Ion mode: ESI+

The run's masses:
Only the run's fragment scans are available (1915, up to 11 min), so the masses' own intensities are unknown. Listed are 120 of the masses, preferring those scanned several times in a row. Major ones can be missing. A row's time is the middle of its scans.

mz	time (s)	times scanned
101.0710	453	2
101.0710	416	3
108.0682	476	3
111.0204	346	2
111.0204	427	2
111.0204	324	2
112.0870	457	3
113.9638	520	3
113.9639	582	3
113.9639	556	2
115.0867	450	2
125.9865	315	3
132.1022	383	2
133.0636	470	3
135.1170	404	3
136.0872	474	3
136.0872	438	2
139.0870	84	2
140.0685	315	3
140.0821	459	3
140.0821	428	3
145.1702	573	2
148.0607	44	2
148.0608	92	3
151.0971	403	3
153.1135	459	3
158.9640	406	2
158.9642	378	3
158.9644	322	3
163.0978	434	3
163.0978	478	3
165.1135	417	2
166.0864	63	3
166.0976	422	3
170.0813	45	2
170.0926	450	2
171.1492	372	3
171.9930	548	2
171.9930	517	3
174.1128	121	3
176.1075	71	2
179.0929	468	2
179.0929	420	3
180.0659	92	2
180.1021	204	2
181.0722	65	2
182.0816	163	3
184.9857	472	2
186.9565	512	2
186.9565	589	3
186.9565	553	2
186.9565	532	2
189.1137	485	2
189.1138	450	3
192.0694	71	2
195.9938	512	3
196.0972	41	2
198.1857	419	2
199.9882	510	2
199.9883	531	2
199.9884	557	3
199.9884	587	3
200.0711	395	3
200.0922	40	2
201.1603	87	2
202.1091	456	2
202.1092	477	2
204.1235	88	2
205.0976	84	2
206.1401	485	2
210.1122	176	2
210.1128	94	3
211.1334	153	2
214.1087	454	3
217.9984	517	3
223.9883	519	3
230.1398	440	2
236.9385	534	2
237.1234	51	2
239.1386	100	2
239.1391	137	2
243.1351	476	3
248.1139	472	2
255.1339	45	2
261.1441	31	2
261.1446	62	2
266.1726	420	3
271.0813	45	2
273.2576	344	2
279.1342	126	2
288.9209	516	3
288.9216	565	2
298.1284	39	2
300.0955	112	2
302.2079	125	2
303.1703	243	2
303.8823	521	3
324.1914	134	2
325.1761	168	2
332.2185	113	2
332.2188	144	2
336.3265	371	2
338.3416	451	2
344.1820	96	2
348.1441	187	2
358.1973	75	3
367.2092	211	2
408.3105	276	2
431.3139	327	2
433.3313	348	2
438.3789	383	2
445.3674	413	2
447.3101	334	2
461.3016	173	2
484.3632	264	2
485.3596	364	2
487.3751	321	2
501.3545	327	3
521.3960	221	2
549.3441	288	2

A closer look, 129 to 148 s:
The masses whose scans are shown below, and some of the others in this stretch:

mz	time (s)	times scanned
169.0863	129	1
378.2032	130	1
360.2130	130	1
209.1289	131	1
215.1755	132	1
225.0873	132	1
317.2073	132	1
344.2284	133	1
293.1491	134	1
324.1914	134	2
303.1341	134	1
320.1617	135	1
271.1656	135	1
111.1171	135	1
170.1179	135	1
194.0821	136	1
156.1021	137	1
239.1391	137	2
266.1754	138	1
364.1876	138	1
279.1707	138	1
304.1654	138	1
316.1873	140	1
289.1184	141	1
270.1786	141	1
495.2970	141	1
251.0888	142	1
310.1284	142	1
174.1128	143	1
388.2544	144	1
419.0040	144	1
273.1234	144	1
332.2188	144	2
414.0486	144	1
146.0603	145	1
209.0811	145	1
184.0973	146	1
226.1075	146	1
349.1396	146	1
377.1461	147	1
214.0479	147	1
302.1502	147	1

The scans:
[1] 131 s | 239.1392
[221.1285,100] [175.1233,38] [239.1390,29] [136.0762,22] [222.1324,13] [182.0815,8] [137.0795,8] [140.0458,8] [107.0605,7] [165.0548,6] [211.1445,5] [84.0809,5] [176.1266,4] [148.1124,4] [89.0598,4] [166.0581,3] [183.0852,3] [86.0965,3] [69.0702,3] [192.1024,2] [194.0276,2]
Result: Ion C12H19N2O3+, likely [M+H]+ of C12H18N2O3; structure open. (p = 0.80).
Assigned peaks: 84.0809 C5H10N+ | 107.0605 C6H7N2+ | 136.0762 C8H10NO+ | 165.0548 C9H9O3+ (loss of C3H10N2) | 175.1233 C11H15N2+ (loss of CH2O2 + H2O) | 182.0815 C9H12NO3+ (loss of C3H7N) | 211.1445 C11H19N2O2+ (loss of CO) | 221.1285 C12H17N2O2+ (loss of H2O) | 239.1390 C12H19N2O3+ (precursor)

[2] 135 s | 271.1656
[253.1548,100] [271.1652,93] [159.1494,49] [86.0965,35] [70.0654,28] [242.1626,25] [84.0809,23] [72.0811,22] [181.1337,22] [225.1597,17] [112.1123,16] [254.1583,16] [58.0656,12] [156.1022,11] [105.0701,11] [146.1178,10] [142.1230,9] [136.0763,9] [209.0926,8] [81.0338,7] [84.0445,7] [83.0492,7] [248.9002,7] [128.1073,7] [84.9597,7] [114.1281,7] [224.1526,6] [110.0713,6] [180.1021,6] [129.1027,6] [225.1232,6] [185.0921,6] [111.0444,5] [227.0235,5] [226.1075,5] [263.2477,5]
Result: Ion C13H23N2O4+, likely [M+H]+ of C13H22N2O4; structure open. (p = 0.78).
Assigned peaks: 58.0656 C3H8N+ | 70.0654 C4H8N+ | 72.0811 C4H10N+ | 81.0338 C5H5O+ | 83.0492 C5H7O+ | 84.0445 C4H6NO+ | 84.0809 C5H10N+ | 86.0965 C5H12N+ | 105.0701 C8H9+ | 111.0444 C6H7O2+ | 112.1123 C7H14N+ | 114.1281 C7H16N+ | 128.1073 C7H14NO+ | 129.1027 C6H13N2O+ | 136.0763 C8H10NO+ | 142.1230 C8H16NO+ | 146.1178 C7H16NO2+ | 156.1022 C8H14NO2+ | 159.1494 C8H19N2O+ | 180.1021 C10H14NO2+ (loss of C3H9NO2) | 181.1337 C10H17N2O+ (loss of C3H6O3) | 185.0921 C8H13N2O3+ (loss of C5H10O) | 209.0926 C10H13N2O3+ | 225.1232 C11H17N2O3+ (loss of C2H6O) | 225.1597 C12H21N2O2+ (loss of CH2O2) | 226.1075 C11H16NO4+ (loss of C2H7N) | 253.1548 C13H21N2O3+ (loss of H2O) | 271.1652 C13H23N2O4+ (precursor)

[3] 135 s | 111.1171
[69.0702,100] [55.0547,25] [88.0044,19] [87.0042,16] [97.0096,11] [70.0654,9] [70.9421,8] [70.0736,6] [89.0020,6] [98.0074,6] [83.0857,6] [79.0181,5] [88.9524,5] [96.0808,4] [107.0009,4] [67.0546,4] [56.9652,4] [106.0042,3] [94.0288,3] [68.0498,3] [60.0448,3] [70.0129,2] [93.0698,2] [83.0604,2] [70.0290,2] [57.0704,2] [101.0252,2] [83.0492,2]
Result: Ion formula C8H15+; adduct and structure open. (p = 0.99).
Assigned peaks: 55.0547 C4H7+ (loss of C4H8) | 69.0702 C5H9+ (loss of C3H6) | 83.0857 C6H11+ (loss of C2H4)

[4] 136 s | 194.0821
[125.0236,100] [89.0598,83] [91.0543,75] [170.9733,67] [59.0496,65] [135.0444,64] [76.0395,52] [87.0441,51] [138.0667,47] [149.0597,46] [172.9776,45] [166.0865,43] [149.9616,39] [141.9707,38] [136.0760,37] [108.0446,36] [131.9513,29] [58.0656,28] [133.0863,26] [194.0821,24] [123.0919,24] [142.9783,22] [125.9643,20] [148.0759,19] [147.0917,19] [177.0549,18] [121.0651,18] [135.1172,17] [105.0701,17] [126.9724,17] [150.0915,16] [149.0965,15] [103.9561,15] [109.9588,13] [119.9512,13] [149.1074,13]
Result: Ion formula probably C10H12NO3+. A better scan would help confirm this. (p = 0.80).
Assigned peaks: 58.0656 C3H8N+ | 59.0496 C3H7O+ | 76.0395 C2H6NO2+ | 87.0441 C4H7O2+ | 89.0598 C4H9O2+ | 91.0543 C7H7+ | 105.0701 C8H9+ (loss of C2H3NO3) | 108.0446 C6H6NO+ (loss of C4H6O2) | 121.0651 C8H9O+ (loss of C2H3NO2) | 125.0236 C6H5O3+ (loss of C4H7N) | 135.0444 C8H7O2+ (loss of C2H5NO) | 136.0760 C8H10NO+ (loss of C2H2O2) | 148.0759 C9H10NO+ (loss of CH2O2) | 149.0597 C9H9O2+ (loss of CH3NO) | 150.0915 C9H12NO+ (loss of CO2) | 166.0865 C9H12NO2+ (loss of CO) | 177.0549 C10H9O3+ (loss of NH3) | 194.0821 C10H12NO3+ (precursor)

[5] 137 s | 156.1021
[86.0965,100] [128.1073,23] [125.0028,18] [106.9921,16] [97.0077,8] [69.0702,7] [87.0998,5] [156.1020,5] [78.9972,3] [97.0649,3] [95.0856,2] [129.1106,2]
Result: Ion formula C8H14NO2+; adduct and structure open. (p = 1.00).
Assigned peaks: 69.0702 C5H9+ (loss of C3H5NO2) | 86.0965 C5H12N+ (loss of C3H2O2) | 128.1073 C7H14NO+ (loss of CO) | 156.1020 C8H14NO2+ (precursor)

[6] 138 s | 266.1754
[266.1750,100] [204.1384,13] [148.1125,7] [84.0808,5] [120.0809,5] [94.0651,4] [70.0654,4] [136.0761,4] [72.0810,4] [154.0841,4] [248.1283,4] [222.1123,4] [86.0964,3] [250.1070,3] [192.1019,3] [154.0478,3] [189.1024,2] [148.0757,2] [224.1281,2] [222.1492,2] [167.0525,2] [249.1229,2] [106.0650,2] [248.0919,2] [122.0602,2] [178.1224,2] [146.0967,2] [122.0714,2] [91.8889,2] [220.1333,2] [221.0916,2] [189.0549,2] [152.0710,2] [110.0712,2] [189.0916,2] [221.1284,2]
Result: Ion C15H24NO3+, likely [M+H]+ of C15H23NO3; structure open. (p = 0.85).
Chance of each structure for C15H23NO3 [M+H]+: oxprenolol, C=CCOc1ccccc1OCC(O)CNC(C)C 0.28 | C7:0 Dopamine, CCCCCCC(=O)NCCc1ccc(O)c(O)c1 (in silico) 0.03 | other 0.69
Assigned peaks: 70.0654 C4H8N+ | 72.0810 C4H10N+ | 84.0808 C5H10N+ | 86.0964 C5H12N+ | 94.0651 C6H8N+ | 106.0650 C7H8N+ | 120.0809 C8H10N+ | 122.0602 C7H8NO+ | 136.0761 C8H10NO+ | 146.0967 C10H12N+ | 148.0757 C9H10NO+ | 148.1125 C10H14N+ | 152.0710 C8H10NO2+ | 178.1224 C11H16NO+ (loss of C4H8O2) | 189.0916 C12H13O2+ | 192.1019 C11H14NO2+ (loss of C4H10O) | 204.1384 C13H18NO+ (loss of C2H6O2) | 220.1333 C13H18NO2+ (loss of C2H6O) | 222.1123 C12H16NO3+ (loss of C3H8) | 222.1492 C13H20NO2+ (loss of C2H4O) | 224.1281 C12H18NO3+ (loss of C3H6) | 266.1750 C15H24NO3+ (precursor)

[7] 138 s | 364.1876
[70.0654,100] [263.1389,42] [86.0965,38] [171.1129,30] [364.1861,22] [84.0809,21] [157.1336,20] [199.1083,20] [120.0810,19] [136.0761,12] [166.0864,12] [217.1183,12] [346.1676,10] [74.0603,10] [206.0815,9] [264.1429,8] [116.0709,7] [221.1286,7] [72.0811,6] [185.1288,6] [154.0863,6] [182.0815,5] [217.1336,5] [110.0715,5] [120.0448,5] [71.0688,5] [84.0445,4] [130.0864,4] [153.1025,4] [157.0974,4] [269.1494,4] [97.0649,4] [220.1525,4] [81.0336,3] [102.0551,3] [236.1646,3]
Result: Likely Thr-Pro-Phe, CC(O)C(N)C(=O)N1CCCC1C(=O)NC(Cc1ccccc1)C(=O)O or a close isomer (C18H25N3O5, [M+H]+). (p = 0.71). Class: Polypeptides.
Assigned peaks: 70.0654 C4H8N+ | 72.0811 C4H10N+ | 74.0603 C3H8NO+ | 84.0445 C4H6NO+ | 84.0809 C5H10N+ | 86.0965 C5H12N+ | 110.0715 C5H8N3+ | 116.0709 C5H10NO2+ | 120.0448 C7H6NO+ | 120.0810 C8H10N+ | 130.0864 C6H12NO2+ | 136.0761 C8H10NO+ | 153.1025 C8H13N2O+ | 154.0863 C8H12NO2+ | 157.0974 C7H13N2O2+ | 157.1336 C8H17N2O+ | 166.0864 C9H12NO2+ | 171.1129 C8H15N2O2+ | 182.0815 C9H12NO3+ | 185.1288 C9H17N2O2+ | 199.1083 C9H15N2O3+ | 206.0815 C11H12NO3+ | 217.1183 C9H17N2O4+ | 217.1336 C13H17N2O+ | 221.1286 C12H17N2O2+ | 263.1389 C14H19N2O3+ | 364.1861 C18H26N3O5+ (precursor)

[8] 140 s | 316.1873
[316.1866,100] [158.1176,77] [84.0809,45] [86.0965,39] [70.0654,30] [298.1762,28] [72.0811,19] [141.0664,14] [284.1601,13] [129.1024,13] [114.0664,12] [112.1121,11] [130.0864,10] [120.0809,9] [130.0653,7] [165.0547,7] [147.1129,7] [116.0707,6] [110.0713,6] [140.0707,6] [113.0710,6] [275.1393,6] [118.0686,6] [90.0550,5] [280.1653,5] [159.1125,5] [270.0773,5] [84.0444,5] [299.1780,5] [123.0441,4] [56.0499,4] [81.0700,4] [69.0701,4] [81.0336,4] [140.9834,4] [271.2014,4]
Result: Ion formula probably C14H26N3O5+. (p = 0.76).
Assigned peaks: 56.0499 C3H6N+ | 69.0701 C5H9+ | 70.0654 C4H8N+ | 72.0811 C4H10N+ | 81.0336 C5H5O+ | 81.0700 C6H9+ | 84.0444 C4H6NO+ | 84.0809 C5H10N+ | 86.0965 C5H12N+ | 90.0550 C3H8NO2+ | 110.0713 C5H8N3+ | 112.1121 C7H14N+ | 113.0710 C5H9N2O+ | 114.0664 C4H8N3O+ | 116.0707 C5H10NO2+ | 120.0809 C8H10N+ | 123.0441 C7H7O2+ | 129.1024 C6H13N2O+ | 130.0653 C9H8N+ | 130.0864 C6H12NO2+ | 140.0707 C7H10NO2+ | 141.0664 C6H9N2O2+ | 147.1129 C6H15N2O2+ | 158.1176 C8H16NO2+ | 159.1125 C7H15N2O2+ | 165.0547 C9H9O3+ | 280.1653 C14H22N3O3+ (loss of 2 H2O) | 284.1601 C13H22N3O4+ (loss of CH4O) | 298.1762 C14H24N3O4+ (loss of H2O) | 316.1866 C14H26N3O5+ (precursor)

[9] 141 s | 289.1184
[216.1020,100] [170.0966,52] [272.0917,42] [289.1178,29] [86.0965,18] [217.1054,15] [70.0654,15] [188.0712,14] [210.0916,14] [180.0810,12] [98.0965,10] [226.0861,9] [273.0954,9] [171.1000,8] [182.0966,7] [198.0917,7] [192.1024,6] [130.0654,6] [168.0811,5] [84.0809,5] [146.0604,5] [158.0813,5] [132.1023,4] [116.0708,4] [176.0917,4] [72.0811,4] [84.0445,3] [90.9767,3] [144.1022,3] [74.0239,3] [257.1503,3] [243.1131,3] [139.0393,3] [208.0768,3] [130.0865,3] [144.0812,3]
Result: Ion C15H17N2O4+, likely [M+H]+ of C15H16N2O4; structure open. (p = 0.94). Class: Harmala alkaloids.
Chance of each structure for C15H16N2O4 [M+H]+: O=C(O)CCC1NC(C(=O)O)Cc2c1[nH]c1ccccc21 0.50 | O=C(O)CCC1(C(=O)O)NCCc2c1[nH]c1ccccc21 0.05 | other 0.45
Assigned peaks: 70.0654 C4H8N+ | 84.0809 C5H10N+ | 86.0965 C5H12N+ | 98.0965 C6H12N+ | 116.0708 C5H10NO2+ | 130.0654 C9H8N+ | 146.0604 C9H8NO+ | 158.0813 C7H12NO3+ | 168.0811 C12H10N+ | 170.0966 C12H12N+ | 180.0810 C13H10N+ | 182.0966 C13H12N+ | 188.0712 C11H10NO2+ | 192.1024 C11H14NO2+ (loss of C4H3NO2) | 198.0917 C13H12NO+ (loss of C2H5NO3) | 210.0916 C14H12NO+ (loss of CH5NO3) | 216.1020 C13H14NO2+ (loss of C2H3NO2) | 226.0861 C14H12NO2+ (loss of CH5NO2) | 272.0917 C15H14NO4+ (loss of NH3) | 289.1178 C15H17N2O4+ (precursor)

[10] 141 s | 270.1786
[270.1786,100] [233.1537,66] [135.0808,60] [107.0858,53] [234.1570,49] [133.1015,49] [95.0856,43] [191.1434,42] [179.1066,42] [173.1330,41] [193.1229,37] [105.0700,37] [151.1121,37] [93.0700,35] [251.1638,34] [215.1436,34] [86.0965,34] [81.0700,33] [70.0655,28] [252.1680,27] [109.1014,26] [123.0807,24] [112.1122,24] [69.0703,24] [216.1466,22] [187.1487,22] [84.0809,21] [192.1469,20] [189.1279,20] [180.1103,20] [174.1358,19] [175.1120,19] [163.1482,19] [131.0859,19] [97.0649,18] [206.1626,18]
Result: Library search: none. Formula: undetermined. Precursor loses H2O to 252.1680, 2 H2O to 234.1570, 3 H2O to 216.1466, CH2O2 + H2O to 206.1626. Small ions: 112.1122 C7H14N+, 86.0965 C5H12N+, 84.0809 C5H10N+, 70.0655 C4H8N+, 69.0703 C5H9+.

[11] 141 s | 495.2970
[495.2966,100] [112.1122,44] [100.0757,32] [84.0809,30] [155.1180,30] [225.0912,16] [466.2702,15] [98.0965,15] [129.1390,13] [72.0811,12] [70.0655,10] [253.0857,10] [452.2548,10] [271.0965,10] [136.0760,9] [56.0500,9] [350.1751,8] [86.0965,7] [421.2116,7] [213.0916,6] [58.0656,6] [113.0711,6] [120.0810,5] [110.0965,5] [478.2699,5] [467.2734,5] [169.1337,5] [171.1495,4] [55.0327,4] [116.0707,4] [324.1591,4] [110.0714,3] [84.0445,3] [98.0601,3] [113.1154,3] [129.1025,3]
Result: Ion C28H39N4O4+, likely [M+H]+ of C28H38N4O4; structure open. (p = 0.95). Class: Macrolactams.
Chance of each structure for C28H38N4O4 [M+H]+: O=C1CC2NCCCNCCCCN(CCCN1)C(=O)CCc1ccc(O)c(c1)Oc1ccc2cc1 (in silico) 0.17 | O=C1CC2NCCCNCCCCN(CCCN1)C(=O)C(Cc1ccc(O)cc1)c1cc2ccc1O (in silico) 0.03 | other 0.80
Assigned peaks: 56.0500 C3H6N+ | 58.0656 C3H8N+ | 70.0655 C4H8N+ | 72.0811 C4H10N+ | 84.0445 C4H6NO+ | 84.0809 C5H10N+ | 86.0965 C5H12N+ | 98.0601 C5H8NO+ | 98.0965 C6H12N+ | 100.0757 C5H10NO+ | 110.0714 C5H8N3+ | 110.0965 C7H12N+ | 112.1122 C7H14N+ | 113.0711 C5H9N2O+ | 116.0707 C5H10NO2+ | 120.0810 C8H10N+ | 129.1025 C6H13N2O+ | 129.1390 C7H17N2+ | 136.0760 C8H10NO+ | 155.1180 C8H15N2O+ | 169.1337 C9H17N2O+ | 171.1495 C9H19N2O+ | 213.0916 C14H13O2+ | 225.0912 C15H13O2+ | 253.0857 C16H13O3+ | 271.0965 C16H15O4+ | 324.1591 C20H22NO3+ | 350.1751 C22H24NO3+ | 421.2116 C25H29N2O4+ (loss of C3H10N2) | 452.2548 C26H34N3O4+ (loss of C2H5N) | 466.2702 C27H36N3O4+ (loss of CH3N) | 478.2699 C28H36N3O4+ (loss of NH3) | 495.2966 C28H39N4O4+ (precursor)

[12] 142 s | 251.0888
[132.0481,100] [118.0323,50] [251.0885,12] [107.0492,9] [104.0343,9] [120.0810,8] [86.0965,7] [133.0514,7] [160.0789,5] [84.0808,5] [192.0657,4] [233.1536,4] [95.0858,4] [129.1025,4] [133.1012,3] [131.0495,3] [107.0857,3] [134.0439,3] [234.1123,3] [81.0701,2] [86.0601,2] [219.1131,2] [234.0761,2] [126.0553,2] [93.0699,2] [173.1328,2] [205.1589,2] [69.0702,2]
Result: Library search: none. Formula: undetermined. Small ions: 120.0810 C8H10N+, 107.0492 C7H7O+, 104.0343 C3H6NO3+, 86.0965 C5H12N+.

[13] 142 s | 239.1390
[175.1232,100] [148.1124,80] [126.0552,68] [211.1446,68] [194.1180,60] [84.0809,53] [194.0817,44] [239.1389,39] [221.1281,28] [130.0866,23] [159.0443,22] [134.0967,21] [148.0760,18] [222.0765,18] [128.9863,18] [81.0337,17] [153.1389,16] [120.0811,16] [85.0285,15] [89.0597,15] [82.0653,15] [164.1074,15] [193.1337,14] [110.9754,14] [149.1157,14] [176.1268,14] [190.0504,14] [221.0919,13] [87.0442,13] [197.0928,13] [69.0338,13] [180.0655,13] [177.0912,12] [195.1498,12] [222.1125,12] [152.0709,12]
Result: Ion C12H19N2O3+, likely [M+H]+ of C12H18N2O3; structure open. (p = 0.82). Class: Carboxylic acids and derivatives.
Chance of each structure for C12H18N2O3 [M+H]+: 2-amino-6-(2-formyl-5-methylpyrrol-1-yl)hexanoic acid, Cc1ccc(C=O)n1CCCCC(N)C(=O)O (in silico) 0.15 | other 0.85
Assigned peaks: 69.0338 C4H5O+ | 81.0337 C5H5O+ | 82.0653 C5H8N+ | 84.0809 C5H10N+ | 85.0285 C4H5O2+ | 87.0442 C4H7O2+ | 120.0811 C8H10N+ | 126.0552 C6H8NO2+ | 130.0866 C6H12NO2+ | 134.0967 C9H12N+ | 148.0760 C9H10NO+ (loss of C3H9NO2) | 148.1124 C10H14N+ (loss of C2H5NO3) | 152.0709 C8H10NO2+ (loss of C4H9NO) | 153.1389 C9H17N2+ (loss of C3H2O3) | 164.1074 C10H14NO+ (loss of C2H5NO2) | 175.1232 C11H15N2+ (loss of CH2O2 + H2O) | 177.0912 C11H13O2+ (loss of CH6N2O) | 180.0655 C9H10NO3+ (loss of C3H9N) | 193.1337 C11H17N2O+ (loss of CH2O2) | 194.0817 C10H12NO3+ (loss of C2H7N) | 194.1180 C11H16NO2+ (loss of CH3NO) | 195.1498 C11H19N2O+ (loss of CO2) | 197.0928 C9H13N2O3+ (loss of C3H6) | 211.1446 C11H19N2O2+ (loss of CO) | 221.1281 C12H17N2O2+ (loss of H2O) | 222.1125 C12H16NO3+ (loss of NH3) | 239.1389 C12H19N2O3+ (precursor)

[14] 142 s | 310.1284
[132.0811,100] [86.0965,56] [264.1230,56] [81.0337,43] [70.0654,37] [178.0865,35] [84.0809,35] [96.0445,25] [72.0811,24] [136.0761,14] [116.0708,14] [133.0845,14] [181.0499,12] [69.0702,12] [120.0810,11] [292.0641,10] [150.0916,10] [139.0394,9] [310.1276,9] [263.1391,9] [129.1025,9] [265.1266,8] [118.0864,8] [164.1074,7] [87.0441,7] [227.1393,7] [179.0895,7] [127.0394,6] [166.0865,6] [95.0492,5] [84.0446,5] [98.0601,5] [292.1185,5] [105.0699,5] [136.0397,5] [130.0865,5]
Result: Ion C15H20NO6+, likely [M+H]+ of C15H19NO6; structure open. (p = 0.92).
Assigned peaks: 69.0702 C5H9+ | 70.0654 C4H8N+ | 72.0811 C4H10N+ | 81.0337 C5H5O+ | 84.0446 C4H6NO+ | 84.0809 C5H10N+ | 86.0965 C5H12N+ | 87.0441 C4H7O2+ | 95.0492 C6H7O+ | 96.0445 C5H6NO+ | 98.0601 C5H8NO+ | 105.0699 C8H9+ | 116.0708 C5H10NO2+ | 118.0864 C5H12NO2+ | 120.0810 C8H10N+ | 127.0394 C6H7O3+ | 130.0865 C6H12NO2+ | 132.0811 C9H10N+ | 136.0397 C7H6NO2+ | 136.0761 C8H10NO+ | 139.0394 C7H7O3+ | 150.0916 C9H12NO+ | 164.1074 C10H14NO+ | 166.0865 C9H12NO2+ | 178.0865 C10H12NO2+ | 181.0499 C9H9O4+ | 264.1230 C14H18NO4+ (loss of CH2O2) | 292.1185 C15H18NO5+ (loss of H2O) | 310.1276 C15H20NO6+ (precursor)

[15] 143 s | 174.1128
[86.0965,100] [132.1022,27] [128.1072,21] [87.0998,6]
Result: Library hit: N-acetyl-l-leucine; C8H15NO3; [M+H]+; C(C(C)C)C(NC(C)=O)C(=O)O. A positional isomer or stereoisomer could give the same spectrum. (Organic acids and derivatives / Carboxylic acids and derivatives).
Assigned peaks: 86.0965 C5H12N+ (loss of C3H4O3) | 128.1072 C7H14NO+ (loss of CH2O2) | 132.1022 C6H14NO2+ (loss of C2H2O)

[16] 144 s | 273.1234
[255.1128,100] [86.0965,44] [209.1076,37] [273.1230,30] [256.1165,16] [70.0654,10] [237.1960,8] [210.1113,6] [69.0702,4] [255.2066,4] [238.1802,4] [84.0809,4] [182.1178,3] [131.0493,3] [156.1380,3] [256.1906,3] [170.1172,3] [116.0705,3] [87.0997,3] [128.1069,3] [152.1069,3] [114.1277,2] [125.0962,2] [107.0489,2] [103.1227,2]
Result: Ion C15H17N2O3+, likely [M+H]+ of C15H16N2O3; structure open. (p = 0.77). Class: Carboxylic acids and derivatives.
Assigned peaks: 70.0654 C4H8N+ | 86.0965 C5H12N+ | 209.1076 C14H13N2+ (loss of CH2O2 + H2O) | 255.1128 C15H15N2O2+ (loss of H2O) | 273.1230 C15H17N2O3+ (precursor)

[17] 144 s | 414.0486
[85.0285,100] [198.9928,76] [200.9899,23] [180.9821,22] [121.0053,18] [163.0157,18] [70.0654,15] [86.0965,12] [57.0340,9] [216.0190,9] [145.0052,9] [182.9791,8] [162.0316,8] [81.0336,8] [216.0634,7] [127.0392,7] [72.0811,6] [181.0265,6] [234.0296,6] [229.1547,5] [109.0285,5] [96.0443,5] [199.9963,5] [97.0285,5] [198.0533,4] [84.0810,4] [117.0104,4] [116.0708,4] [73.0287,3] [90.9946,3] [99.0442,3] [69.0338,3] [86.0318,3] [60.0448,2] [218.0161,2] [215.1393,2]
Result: Ion formula C12H23Cl3NO8+; adduct and structure open. (p = 1.00). Class: Organooxygen compounds.
Assigned peaks: 57.0340 C3H5O+ | 81.0336 C5H5O+ | 85.0285 C4H5O2+ | 97.0285 C5H5O2+ | 109.0285 C6H5O2+ | 117.0104 C5H6ClO+ | 121.0053 C4H6ClO2+ | 127.0392 C6H7O3+ | 145.0052 C6H6ClO2+ | 162.0316 C6H9ClNO2+ | 163.0157 C6H8ClO3+ | 180.9821 C6H7Cl2O2+ | 181.0265 C6H10ClO4+ | 198.0533 C6H13ClNO4+ | 198.9928 C6H9Cl2O3+ | 216.0190 C6H12Cl2NO3+ | 216.0634 C6H15ClNO5+ | 234.0296 C6H14Cl2NO4+

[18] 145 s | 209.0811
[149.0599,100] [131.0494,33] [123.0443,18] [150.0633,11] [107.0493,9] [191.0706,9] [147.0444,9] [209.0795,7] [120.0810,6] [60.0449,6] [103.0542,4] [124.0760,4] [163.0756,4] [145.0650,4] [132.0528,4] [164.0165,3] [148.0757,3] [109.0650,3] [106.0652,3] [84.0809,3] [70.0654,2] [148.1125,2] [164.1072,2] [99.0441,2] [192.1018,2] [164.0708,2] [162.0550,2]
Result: Ion formula C11H13O4+; adduct and structure open. (p = 1.00).
Assigned peaks: 103.0542 C8H7+ | 107.0493 C7H7O+ | 123.0443 C7H7O2+ (loss of C4H6O2) | 131.0494 C9H7O+ (loss of C2H6O3) | 147.0444 C9H7O2+ (loss of C2H6O2) | 149.0599 C9H9O2+ (loss of C2H4O2) | 191.0706 C11H11O3+ (loss of H2O) | 209.0795 C11H13O4+ (precursor)

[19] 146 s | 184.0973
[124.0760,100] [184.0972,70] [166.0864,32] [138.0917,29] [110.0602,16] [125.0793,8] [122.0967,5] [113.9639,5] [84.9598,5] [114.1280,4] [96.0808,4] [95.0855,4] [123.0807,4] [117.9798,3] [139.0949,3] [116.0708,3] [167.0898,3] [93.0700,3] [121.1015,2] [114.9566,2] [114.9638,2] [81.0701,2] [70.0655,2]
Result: Ion C9H14NO3+, likely [M+H]+ of C9H13NO3; structure open. (p = 0.90).
Chance of each structure for C9H13NO3 [M+H]+: CC1(C)OC(=O)C2C(=O)NCCC21 0.07 | O=C(O)CC12CCCN1C(=O)CC2 (in silico) 0.04 | other 0.89
Assigned peaks: 96.0808 C6H10N+ (loss of C3H4O3) | 110.0602 C6H8NO+ (loss of C3H6O2) | 122.0967 C8H12N+ (loss of CH2O3) | 124.0760 C7H10NO+ (loss of C2H4O2) | 138.0917 C8H12NO+ (loss of CH2O2) | 166.0864 C9H12NO2+ (loss of H2O) | 184.0972 C9H14NO3+ (precursor)

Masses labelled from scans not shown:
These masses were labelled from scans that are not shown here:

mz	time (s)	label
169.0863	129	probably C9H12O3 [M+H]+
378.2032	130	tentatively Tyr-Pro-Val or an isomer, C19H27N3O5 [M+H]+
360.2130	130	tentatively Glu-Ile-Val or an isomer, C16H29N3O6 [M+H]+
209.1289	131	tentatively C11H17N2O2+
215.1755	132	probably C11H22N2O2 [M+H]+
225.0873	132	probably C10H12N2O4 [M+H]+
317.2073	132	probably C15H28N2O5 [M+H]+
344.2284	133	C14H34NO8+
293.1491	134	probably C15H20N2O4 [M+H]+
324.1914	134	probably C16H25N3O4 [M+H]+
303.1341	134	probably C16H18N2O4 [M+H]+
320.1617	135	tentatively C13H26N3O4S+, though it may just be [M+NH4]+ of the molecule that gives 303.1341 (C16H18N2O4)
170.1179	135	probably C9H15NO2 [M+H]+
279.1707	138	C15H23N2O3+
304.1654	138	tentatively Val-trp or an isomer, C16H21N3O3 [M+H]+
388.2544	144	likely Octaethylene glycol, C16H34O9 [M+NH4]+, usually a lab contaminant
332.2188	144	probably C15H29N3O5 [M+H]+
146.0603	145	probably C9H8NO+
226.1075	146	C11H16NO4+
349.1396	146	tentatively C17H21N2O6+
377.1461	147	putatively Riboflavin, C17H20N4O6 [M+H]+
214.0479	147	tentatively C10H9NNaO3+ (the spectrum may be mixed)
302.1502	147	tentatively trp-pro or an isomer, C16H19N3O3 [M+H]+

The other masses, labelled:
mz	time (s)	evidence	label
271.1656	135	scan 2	probably C13H22N2O4 [M+H]+
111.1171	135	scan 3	C8H15+
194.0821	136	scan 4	tentatively C10H12NO3+
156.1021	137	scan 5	C8H14NO2+
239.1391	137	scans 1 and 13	probably C12H18N2O3 [M+H]+
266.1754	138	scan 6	probably C15H23NO3 [M+H]+
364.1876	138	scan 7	likely Thr-Pro-Phe or an isomer, C18H25N3O5 [M+H]+
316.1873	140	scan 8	tentatively C14H26N3O5+
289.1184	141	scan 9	probably C15H16N2O4 [M+H]+
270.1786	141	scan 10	unknown
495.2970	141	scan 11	probably C28H38N4O4 [M+H]+
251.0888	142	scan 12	unknown
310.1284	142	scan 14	probably C15H19NO6 [M+H]+
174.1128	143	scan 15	putatively N-acetyl-l-leucine or an isomer, C8H15NO3 [M+H]+
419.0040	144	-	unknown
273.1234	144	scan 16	probably C15H16N2O3 [M+H]+
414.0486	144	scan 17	C12H23Cl3NO8+
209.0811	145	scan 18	C11H13O4+
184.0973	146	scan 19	probably C9H13NO3 [M+H]+